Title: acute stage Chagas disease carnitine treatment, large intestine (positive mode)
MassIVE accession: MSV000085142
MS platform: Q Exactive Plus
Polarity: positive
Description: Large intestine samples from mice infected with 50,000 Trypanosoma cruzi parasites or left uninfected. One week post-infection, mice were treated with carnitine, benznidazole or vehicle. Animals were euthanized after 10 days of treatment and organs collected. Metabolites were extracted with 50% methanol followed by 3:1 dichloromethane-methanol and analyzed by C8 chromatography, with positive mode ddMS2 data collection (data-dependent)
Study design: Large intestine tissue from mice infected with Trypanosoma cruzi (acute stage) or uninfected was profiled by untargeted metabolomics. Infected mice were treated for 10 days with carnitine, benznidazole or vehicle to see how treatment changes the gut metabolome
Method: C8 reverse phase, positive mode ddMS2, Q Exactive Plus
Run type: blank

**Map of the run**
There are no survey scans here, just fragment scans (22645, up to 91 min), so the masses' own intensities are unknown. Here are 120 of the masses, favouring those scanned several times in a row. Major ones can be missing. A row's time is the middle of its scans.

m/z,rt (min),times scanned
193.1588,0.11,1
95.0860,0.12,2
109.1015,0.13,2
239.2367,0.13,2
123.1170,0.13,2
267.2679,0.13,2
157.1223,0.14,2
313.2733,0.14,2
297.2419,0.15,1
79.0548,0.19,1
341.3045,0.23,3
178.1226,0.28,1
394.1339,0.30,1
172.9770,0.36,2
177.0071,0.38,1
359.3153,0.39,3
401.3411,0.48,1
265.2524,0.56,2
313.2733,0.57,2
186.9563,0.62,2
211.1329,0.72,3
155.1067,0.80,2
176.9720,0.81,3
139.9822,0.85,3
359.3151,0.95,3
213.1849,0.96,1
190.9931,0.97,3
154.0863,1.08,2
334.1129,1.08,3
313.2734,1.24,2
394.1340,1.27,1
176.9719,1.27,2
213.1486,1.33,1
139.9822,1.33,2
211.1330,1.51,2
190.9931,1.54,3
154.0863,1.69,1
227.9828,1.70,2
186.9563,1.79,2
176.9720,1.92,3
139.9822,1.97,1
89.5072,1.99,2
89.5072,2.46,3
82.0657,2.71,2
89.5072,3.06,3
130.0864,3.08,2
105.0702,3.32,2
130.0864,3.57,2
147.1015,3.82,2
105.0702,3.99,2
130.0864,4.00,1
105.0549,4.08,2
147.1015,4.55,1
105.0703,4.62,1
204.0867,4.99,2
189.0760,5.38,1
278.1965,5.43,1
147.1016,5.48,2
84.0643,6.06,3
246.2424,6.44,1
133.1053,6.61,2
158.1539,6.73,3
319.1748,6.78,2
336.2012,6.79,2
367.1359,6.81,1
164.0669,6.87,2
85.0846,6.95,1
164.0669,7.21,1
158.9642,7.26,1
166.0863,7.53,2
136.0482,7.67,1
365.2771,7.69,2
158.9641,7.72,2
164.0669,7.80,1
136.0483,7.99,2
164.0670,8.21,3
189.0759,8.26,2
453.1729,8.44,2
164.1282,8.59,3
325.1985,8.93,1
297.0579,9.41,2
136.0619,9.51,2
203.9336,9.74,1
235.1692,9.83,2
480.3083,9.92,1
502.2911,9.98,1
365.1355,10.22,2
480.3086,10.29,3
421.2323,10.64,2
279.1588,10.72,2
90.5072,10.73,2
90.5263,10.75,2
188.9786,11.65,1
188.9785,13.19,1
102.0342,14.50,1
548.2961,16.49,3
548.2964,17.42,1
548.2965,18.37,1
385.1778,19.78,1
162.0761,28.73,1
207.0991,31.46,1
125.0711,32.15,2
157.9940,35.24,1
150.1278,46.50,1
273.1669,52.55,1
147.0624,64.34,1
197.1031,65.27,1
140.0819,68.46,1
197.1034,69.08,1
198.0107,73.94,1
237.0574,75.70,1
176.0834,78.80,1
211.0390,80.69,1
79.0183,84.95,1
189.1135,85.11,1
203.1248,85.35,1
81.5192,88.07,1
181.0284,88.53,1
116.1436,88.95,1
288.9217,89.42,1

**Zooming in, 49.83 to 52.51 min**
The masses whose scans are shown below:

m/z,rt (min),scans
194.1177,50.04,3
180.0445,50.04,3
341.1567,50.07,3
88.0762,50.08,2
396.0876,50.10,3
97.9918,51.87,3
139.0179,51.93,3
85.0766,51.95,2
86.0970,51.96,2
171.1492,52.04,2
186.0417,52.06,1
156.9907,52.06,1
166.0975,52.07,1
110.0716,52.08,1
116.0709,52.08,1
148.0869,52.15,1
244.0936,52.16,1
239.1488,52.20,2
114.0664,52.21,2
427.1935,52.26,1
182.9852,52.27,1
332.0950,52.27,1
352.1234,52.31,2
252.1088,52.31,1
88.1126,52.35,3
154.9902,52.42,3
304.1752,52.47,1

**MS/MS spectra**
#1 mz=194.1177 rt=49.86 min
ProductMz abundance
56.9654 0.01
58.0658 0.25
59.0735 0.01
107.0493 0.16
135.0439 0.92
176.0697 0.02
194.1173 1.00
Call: [M]+ of C11H16NO2; best candidate, uncertain: (4-carboxyphenyl)methyl-trimethylazanium, C[N+](C)(C)Cc1ccc(C(=O)O)cc1. Confidence 0.58.
Candidates for C11H16NO2 [M]+, with the chance of each:
  0.58 (4-carboxyphenyl)methyl-trimethylazanium, C[N+](C)(C)Cc1ccc(C(=O)O)cc1
  0.06 (3-carboxyphenyl)methyl-trimethylazanium, C[N+](C)(C)Cc1cccc(C(=O)O)c1
  0.36 none of these
Fragment ions:
  194.1173: C11H16NO2+ (precursor)
  135.0439: C8H7O2+ (loss of C3H9N)
  107.0493: C7H7O+ (loss of C4H9NO)
  58.0658: C3H8N+

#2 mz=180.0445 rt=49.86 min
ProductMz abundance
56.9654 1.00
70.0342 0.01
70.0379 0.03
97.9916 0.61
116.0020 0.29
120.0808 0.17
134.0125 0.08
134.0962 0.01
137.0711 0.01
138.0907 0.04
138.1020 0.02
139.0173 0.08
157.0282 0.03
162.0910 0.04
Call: Reads as calcium adduct ion (CaC6H10N3O+). Confidence 0.77.

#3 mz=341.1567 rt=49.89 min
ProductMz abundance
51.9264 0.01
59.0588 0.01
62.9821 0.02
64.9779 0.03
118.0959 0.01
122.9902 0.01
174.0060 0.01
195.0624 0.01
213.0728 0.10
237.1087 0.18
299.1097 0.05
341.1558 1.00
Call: Ion C15H26NaO7+, likely [M+Na]+ of C15H26O7; structure open.

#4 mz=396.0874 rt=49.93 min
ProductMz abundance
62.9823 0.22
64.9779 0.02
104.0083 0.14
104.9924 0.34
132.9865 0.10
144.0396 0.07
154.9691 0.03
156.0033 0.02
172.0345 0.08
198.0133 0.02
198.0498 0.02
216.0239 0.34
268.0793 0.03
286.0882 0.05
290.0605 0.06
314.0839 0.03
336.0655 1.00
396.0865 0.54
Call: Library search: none. Formula: undetermined. Precursor loses C2H4O2 to 336.0655, C6H12O6 to 216.0239.

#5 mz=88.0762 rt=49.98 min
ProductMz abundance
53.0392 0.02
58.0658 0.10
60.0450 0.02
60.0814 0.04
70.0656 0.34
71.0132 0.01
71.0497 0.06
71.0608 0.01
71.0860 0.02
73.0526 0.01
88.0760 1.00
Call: Ion C4H10NO+, likely [M+H]+ of C4H9NO; structure open. Confidence 0.82.
Candidates for C4H9NO [M+H]+, with the chance of each:
  0.07 2-methylazetidin-2-ol, CC1(O)CCN1
  0.05 3-aminobut-3-en-2-ol, C=C(N)C(C)O
  0.03 1-imino-2-methylpropan-2-ol, CC(C)(O)C=N
  0.85 none of these
Fragment ions:
  88.0760: C4H10NO+ (precursor)
  71.0497: C4H7O+ (loss of NH3)
  70.0656: C4H8N+ (loss of H2O)
  60.0814: C3H10N+ (loss of CO)
  60.0450: C2H6NO+ (loss of C2H4)
  58.0658: C3H8N+ (loss of CH2O)
  53.0392: C4H5+ (loss of H2O + NH3)

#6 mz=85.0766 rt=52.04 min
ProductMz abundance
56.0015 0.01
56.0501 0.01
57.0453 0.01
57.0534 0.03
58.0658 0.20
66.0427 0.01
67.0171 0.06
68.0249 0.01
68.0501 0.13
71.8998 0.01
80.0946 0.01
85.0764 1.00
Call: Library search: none. Formula: undetermined. Precursor loses NH3 to 68.0501, HCN to 58.0658.

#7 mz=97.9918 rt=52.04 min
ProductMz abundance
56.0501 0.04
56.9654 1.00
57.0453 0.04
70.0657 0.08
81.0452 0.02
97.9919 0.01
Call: Reads as inorganic or metal-containing ion. A better scan would help confirm this. Confidence 0.78.

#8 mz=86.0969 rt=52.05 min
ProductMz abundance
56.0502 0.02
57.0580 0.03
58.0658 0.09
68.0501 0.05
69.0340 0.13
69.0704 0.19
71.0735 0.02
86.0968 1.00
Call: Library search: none. Formula: undetermined. Precursor loses NH3 to 69.0704, C2H4 to 58.0658.

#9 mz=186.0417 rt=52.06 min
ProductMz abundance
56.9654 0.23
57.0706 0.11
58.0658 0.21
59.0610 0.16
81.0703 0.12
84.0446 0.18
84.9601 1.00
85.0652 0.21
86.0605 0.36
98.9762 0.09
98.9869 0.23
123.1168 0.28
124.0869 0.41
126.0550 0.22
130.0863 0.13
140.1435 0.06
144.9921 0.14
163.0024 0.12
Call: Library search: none. Formula: undetermined. Low-mass fragments fit 126.0550 C6H8NO2+, 84.0446 C4H6NO+, 81.0703 C6H9+. Often a marker: 84.0446 (glutamate or glutamine fragment); isomers are possible.

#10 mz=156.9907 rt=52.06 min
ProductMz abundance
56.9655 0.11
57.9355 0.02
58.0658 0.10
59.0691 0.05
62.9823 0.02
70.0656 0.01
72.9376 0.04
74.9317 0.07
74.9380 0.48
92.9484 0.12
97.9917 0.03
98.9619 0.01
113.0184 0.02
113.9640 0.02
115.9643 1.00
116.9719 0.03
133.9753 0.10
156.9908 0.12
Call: Reads as inorganic or metal-containing ion. Confidence 0.80.

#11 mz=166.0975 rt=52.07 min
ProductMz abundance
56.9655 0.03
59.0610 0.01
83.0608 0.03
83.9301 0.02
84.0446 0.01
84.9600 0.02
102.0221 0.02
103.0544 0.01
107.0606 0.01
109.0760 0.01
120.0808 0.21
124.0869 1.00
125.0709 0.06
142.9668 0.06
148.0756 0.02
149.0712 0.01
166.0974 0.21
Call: Ion C8H12N3O+, likely [M+H]+ of C8H11N3O; structure open. Confidence 0.87. Class: Organonitrogen compounds.
Fragment ions:
  166.0974: C8H12N3O+ (precursor)
  125.0709: C6H9N2O+ (loss of C2H3N)
  124.0869: C6H10N3+ (loss of C2H2O)

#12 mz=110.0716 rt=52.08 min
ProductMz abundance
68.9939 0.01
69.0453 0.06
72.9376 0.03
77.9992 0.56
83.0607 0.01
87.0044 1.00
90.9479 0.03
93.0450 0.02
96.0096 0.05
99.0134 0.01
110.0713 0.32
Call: Ion C5H8N3+, likely [M+H]+ of C5H7N3; structure open. Some main peaks are unassigned, so the spectrum may be mixed.

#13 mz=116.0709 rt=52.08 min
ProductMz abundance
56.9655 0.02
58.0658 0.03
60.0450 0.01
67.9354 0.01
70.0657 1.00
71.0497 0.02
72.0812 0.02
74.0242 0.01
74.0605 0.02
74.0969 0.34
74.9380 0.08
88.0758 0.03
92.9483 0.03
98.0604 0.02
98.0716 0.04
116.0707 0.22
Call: [M+H]+ of C5H9NO2; probably Proline, O=C(O)C1CCCN1 or a near isomer. Confidence 0.81. Class: Carboxylic acids and derivatives.
Candidates for C5H9NO2 [M+H]+, with the chance of each:
  0.50 Proline, O=C(O)C1CCCN1
  0.03 2-(prop-1-enylamino)acetic acid, CC=CNCC(=O)O
  0.47 none of these
Fragment ions:
  116.0707: C5H10NO2+ (precursor)
  70.0657: C4H8N+ (loss of CH2O2)

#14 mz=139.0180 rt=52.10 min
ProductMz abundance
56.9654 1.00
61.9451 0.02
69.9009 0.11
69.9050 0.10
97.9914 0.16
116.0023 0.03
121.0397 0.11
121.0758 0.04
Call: Reads as calcium adduct ion (CaC4H7N2O+). Confidence 0.92.

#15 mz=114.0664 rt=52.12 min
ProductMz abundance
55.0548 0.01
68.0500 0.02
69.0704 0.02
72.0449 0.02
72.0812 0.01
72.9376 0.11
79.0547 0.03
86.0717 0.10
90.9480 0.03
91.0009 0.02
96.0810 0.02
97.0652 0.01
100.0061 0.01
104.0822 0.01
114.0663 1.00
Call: Composition C4H8N3O+; not identified further.

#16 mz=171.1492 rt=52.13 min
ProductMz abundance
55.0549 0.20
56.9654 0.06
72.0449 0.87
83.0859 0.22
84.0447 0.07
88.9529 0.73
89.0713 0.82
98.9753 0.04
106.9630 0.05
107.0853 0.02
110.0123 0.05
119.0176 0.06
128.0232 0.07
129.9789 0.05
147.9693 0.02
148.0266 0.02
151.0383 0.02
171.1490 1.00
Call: [M+H]+ of C9H18N2O; best candidate, uncertain: 3-Cyclohexyl-1,1-dimethylurea, CN(C)C(=O)NC1CCCCC1. Confidence 0.56.
Candidates for C9H18N2O [M+H]+, with the chance of each:
  0.56 3-Cyclohexyl-1,1-dimethylurea, CN(C)C(=O)NC1CCCCC1
  0.44 none of these
Fragment ions:
  171.1490: C9H19N2O+ (precursor)
  89.0713: C3H9N2O+ (loss of C6H10)
  84.0447: C4H6NO+ (loss of C5H13N)
  83.0859: C6H11+ (loss of C3H8N2O)
  72.0449: C3H6NO+ (loss of C6H13N)
  55.0549: C4H7+

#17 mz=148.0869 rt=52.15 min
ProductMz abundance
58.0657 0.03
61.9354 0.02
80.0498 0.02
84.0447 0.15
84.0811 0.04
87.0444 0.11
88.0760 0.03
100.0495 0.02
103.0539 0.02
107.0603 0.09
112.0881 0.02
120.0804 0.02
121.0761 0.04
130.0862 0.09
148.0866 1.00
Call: Tentative composition C8H10N3+. Possibly formed in the source.

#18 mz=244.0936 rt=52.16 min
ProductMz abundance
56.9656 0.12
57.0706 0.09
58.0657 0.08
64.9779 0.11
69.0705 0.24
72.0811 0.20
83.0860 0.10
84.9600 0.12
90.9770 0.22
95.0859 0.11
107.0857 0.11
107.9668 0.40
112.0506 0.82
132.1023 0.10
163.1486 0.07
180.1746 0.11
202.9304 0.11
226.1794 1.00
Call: Tentative composition C12H15NNaO3+. Another ion of the same compound would help confirm this. Some main peaks are unassigned, so the spectrum may be mixed.

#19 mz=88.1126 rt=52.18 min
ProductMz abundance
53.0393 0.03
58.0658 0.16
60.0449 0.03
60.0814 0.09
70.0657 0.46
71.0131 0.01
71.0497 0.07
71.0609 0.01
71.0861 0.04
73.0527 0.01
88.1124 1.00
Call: Ion C5H14N+, likely [M+H]+ of C5H13N; structure open.

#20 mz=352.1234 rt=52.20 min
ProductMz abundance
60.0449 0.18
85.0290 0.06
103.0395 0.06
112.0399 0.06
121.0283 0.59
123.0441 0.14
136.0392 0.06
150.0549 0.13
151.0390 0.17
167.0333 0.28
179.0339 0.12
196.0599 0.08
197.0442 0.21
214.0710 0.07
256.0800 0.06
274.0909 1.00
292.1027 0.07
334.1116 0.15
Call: Ion C13H22NO10+, likely [M+H]+ of C13H21NO10; structure open. Confidence 0.94. Class: Organooxygen compounds.
Candidates for C13H21NO10 [M+H]+, with the chance of each:
  0.28 N-Acetyl-9-O-acetylneuraminic acid, CC(=O)NC1C(O)CC(O)(C(=O)O)OC1C(O)C(O)COC(C)=O
  0.12 CC(=O)NC1C(OC(C)=O)CC(O)(C(=O)O)OC1C(O)C(O)CO
  0.07 7-O-Acetyl-N-acetylneuraminic acid, CC(=O)NC1C(O)CC(O)(C(=O)O)OC1C(OC(C)=O)C(O)CO
  0.04 CC(=O)NC1C(O)CC(OC(C)=O)(C(=O)O)OC1C(O)C(O)CO
  0.03 CC(=O)N(C(C)=O)C1C(O)CC(O)(C(=O)O)OC1C(O)C(O)CO
  0.46 none of these
Fragment ions:
  292.1027: C11H18NO8+ (loss of C2H4O2)
  214.0710: C9H12NO5+
  179.0339: C9H7O4+
  167.0333: C8H7O4+
  151.0390: C8H7O3+
  150.0549: C8H8NO2+
  136.0392: C7H6NO2+
  123.0441: C7H7O2+
  121.0283: C7H5O2+
  112.0399: C5H6NO2+
  103.0395: C4H7O3+
  85.0290: C4H5O2+
  60.0449: C2H6NO+

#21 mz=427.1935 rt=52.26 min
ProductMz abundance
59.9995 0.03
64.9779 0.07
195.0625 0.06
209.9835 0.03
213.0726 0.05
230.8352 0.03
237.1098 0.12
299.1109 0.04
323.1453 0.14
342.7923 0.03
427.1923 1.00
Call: Ion C19H32NaO9+, likely [M+Na]+ of C19H32O9; structure open. Confidence 0.96. Class: Carboxylic acids and derivatives.
Candidates for C19H32O9 [M+Na]+, with the chance of each:
  0.20 CC(O)CC(=O)OC(C)CC(=O)OC(C)CC(=O)OC(C)CC(=O)OC(C)C (in silico)
  0.80 none of these
Fragment ions:
  427.1923: C19H32NaO9+ (precursor)
  299.1109: C12H20NaO7+
  237.1098: C11H18NaO4+
  213.0726: C8H14NaO5+
  195.0625: C8H12NaO4+

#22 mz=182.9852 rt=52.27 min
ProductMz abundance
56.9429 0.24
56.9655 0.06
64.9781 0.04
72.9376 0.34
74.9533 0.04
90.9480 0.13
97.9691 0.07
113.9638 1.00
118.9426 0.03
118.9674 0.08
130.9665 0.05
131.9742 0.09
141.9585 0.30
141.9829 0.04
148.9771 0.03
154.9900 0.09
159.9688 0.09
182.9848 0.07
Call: Reads as inorganic or metal-containing ion. Confidence 0.80.

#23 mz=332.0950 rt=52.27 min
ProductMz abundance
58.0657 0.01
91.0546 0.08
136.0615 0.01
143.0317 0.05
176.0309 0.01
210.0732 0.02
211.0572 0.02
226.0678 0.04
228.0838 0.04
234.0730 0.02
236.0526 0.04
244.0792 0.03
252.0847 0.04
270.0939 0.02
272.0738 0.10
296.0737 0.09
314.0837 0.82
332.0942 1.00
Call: Composition C11H19NNaO9+; not identified further.

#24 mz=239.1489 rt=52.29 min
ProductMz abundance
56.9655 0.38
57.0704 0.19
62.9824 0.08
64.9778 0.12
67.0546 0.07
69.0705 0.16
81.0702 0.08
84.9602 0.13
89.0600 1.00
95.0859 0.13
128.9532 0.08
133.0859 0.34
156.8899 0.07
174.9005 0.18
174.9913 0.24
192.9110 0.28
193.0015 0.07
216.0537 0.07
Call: [M+H]+ of C10H22O6; best candidate, uncertain: pentaethylene glycol, OCCOCCOCCOCCOCCO. Confidence 0.63.
Candidates for C10H22O6 [M+H]+, with the chance of each:
  0.63 pentaethylene glycol, OCCOCCOCCOCCOCCO
  0.37 none of these
Fragment ions:
  133.0859: C6H13O3+
  95.0859: C7H11+
  89.0600: C4H9O2+
  81.0702: C6H9+
  69.0705: C5H9+
  67.0546: C5H7+
  57.0704: C4H9+

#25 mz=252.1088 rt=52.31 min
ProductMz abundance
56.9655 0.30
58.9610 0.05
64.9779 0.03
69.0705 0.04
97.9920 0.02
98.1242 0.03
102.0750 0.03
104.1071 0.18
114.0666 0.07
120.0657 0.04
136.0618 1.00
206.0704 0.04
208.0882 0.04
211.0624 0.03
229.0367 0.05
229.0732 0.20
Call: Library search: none. Tentative formulas, best first: C10H14N5O3+ 0.37. Low-mass fragments fit 136.0618 C5H6N5+, 114.0666 C4H8N3O+, 104.1071 C5H14NO+. Often a marker: 136.0618 (protonated adenine), 104.1071 (choline); isomers are possible.

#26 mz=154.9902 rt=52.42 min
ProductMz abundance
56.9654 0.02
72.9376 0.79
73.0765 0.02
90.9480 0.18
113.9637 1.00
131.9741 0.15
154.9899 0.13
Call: Reads as inorganic or metal-containing ion. Confidence 0.80.

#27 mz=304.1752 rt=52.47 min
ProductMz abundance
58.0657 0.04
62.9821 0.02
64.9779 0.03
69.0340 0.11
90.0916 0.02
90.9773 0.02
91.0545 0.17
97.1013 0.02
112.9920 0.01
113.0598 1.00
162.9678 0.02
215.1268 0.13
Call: [M+NH4]+ of C14H22O6, probably C=C(C)C(=O)OCCOCCOCCOC(=O)C(=C)C. Confidence 0.74. Class: Carboxylic acids and derivatives.
Candidates for C14H22O6 [M+NH4]+, with the chance of each:
  0.74 C=C(C)C(=O)OCCOCCOCCOC(=O)C(=C)C
  0.26 none of these
Fragment ions:
  113.0598: C6H9O2+
  91.0545: C7H7+
  69.0340: C4H5O+

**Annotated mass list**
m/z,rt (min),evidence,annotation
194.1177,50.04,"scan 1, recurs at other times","tentatively (4-carboxyphenyl)methyl-trimethylazanium, C11H16NO2 [M]+, usually a lab contaminant (perhaps background, or a peak's tail)"
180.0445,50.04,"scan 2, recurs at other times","probably a calcium adduct ion (perhaps background, or a peak's tail)"
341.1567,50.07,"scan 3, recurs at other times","probably C15H26O7 [M+Na]+ (perhaps background, or a peak's tail)"
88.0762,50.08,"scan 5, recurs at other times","probably C4H9NO [M+H]+ (perhaps background, or a peak's tail)"
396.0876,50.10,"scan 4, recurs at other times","unknown (perhaps background, or a peak's tail)"
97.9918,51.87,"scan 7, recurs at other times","probably an inorganic or metal-containing ion (perhaps background, or a peak's tail)"
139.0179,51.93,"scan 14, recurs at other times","probably a calcium adduct ion (perhaps background, or a peak's tail)"
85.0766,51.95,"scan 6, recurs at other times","unknown (perhaps background, or a peak's tail)"
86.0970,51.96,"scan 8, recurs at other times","unknown (perhaps background, or a peak's tail)"
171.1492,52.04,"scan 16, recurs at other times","tentatively 3-Cyclohexyl-1,1-dimethylurea, C9H18N2O [M+H]+ (perhaps background, or a peak's tail)"
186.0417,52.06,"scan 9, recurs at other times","unknown (perhaps background, or a peak's tail)"
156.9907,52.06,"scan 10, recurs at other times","probably an inorganic or metal-containing ion (perhaps background, or a peak's tail)"
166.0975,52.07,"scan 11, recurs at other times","probably C8H11N3O [M+H]+ (perhaps background, or a peak's tail)"
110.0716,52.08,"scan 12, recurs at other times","probably C5H7N3 [M+H]+ (the spectrum may be mixed) (perhaps background, or a peak's tail)"
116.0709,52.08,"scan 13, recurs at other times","likely Proline or an isomer, C5H9NO2 [M+H]+ (perhaps background, or a peak's tail)"
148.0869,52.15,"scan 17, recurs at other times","tentatively C8H10N3+ (perhaps background, or a peak's tail)"
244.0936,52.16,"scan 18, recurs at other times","tentatively C12H15NNaO3+ (the spectrum may be mixed) (perhaps background, or a peak's tail)"
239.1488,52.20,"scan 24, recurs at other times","tentatively pentaethylene glycol, C10H22O6 [M+H]+, usually a lab contaminant (perhaps background, or a peak's tail)"
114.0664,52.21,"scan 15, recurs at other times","probably C4H8N3O+ (perhaps background, or a peak's tail)"
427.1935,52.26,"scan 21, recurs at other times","probably C19H32O9 [M+Na]+ (perhaps background, or a peak's tail)"
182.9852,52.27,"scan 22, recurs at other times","probably an inorganic or metal-containing ion (perhaps background, or a peak's tail)"
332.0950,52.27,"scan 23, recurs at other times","probably C11H19NNaO9+ (perhaps background, or a peak's tail)"
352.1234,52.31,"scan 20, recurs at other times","probably C13H21NO10 [M+H]+ (perhaps background, or a peak's tail)"
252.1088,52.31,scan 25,unknown
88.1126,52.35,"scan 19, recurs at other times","probably C5H13N [M+H]+ (perhaps background, or a peak's tail)"
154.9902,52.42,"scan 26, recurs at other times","probably an inorganic or metal-containing ion (perhaps background, or a peak's tail)"
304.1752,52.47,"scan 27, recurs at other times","likely C=C(C)C(=O)OCCOCCOCCOC(=O)C(=C)C, C14H22O6 [M+NH4]+, usually a lab contaminant (perhaps background, or a peak's tail)"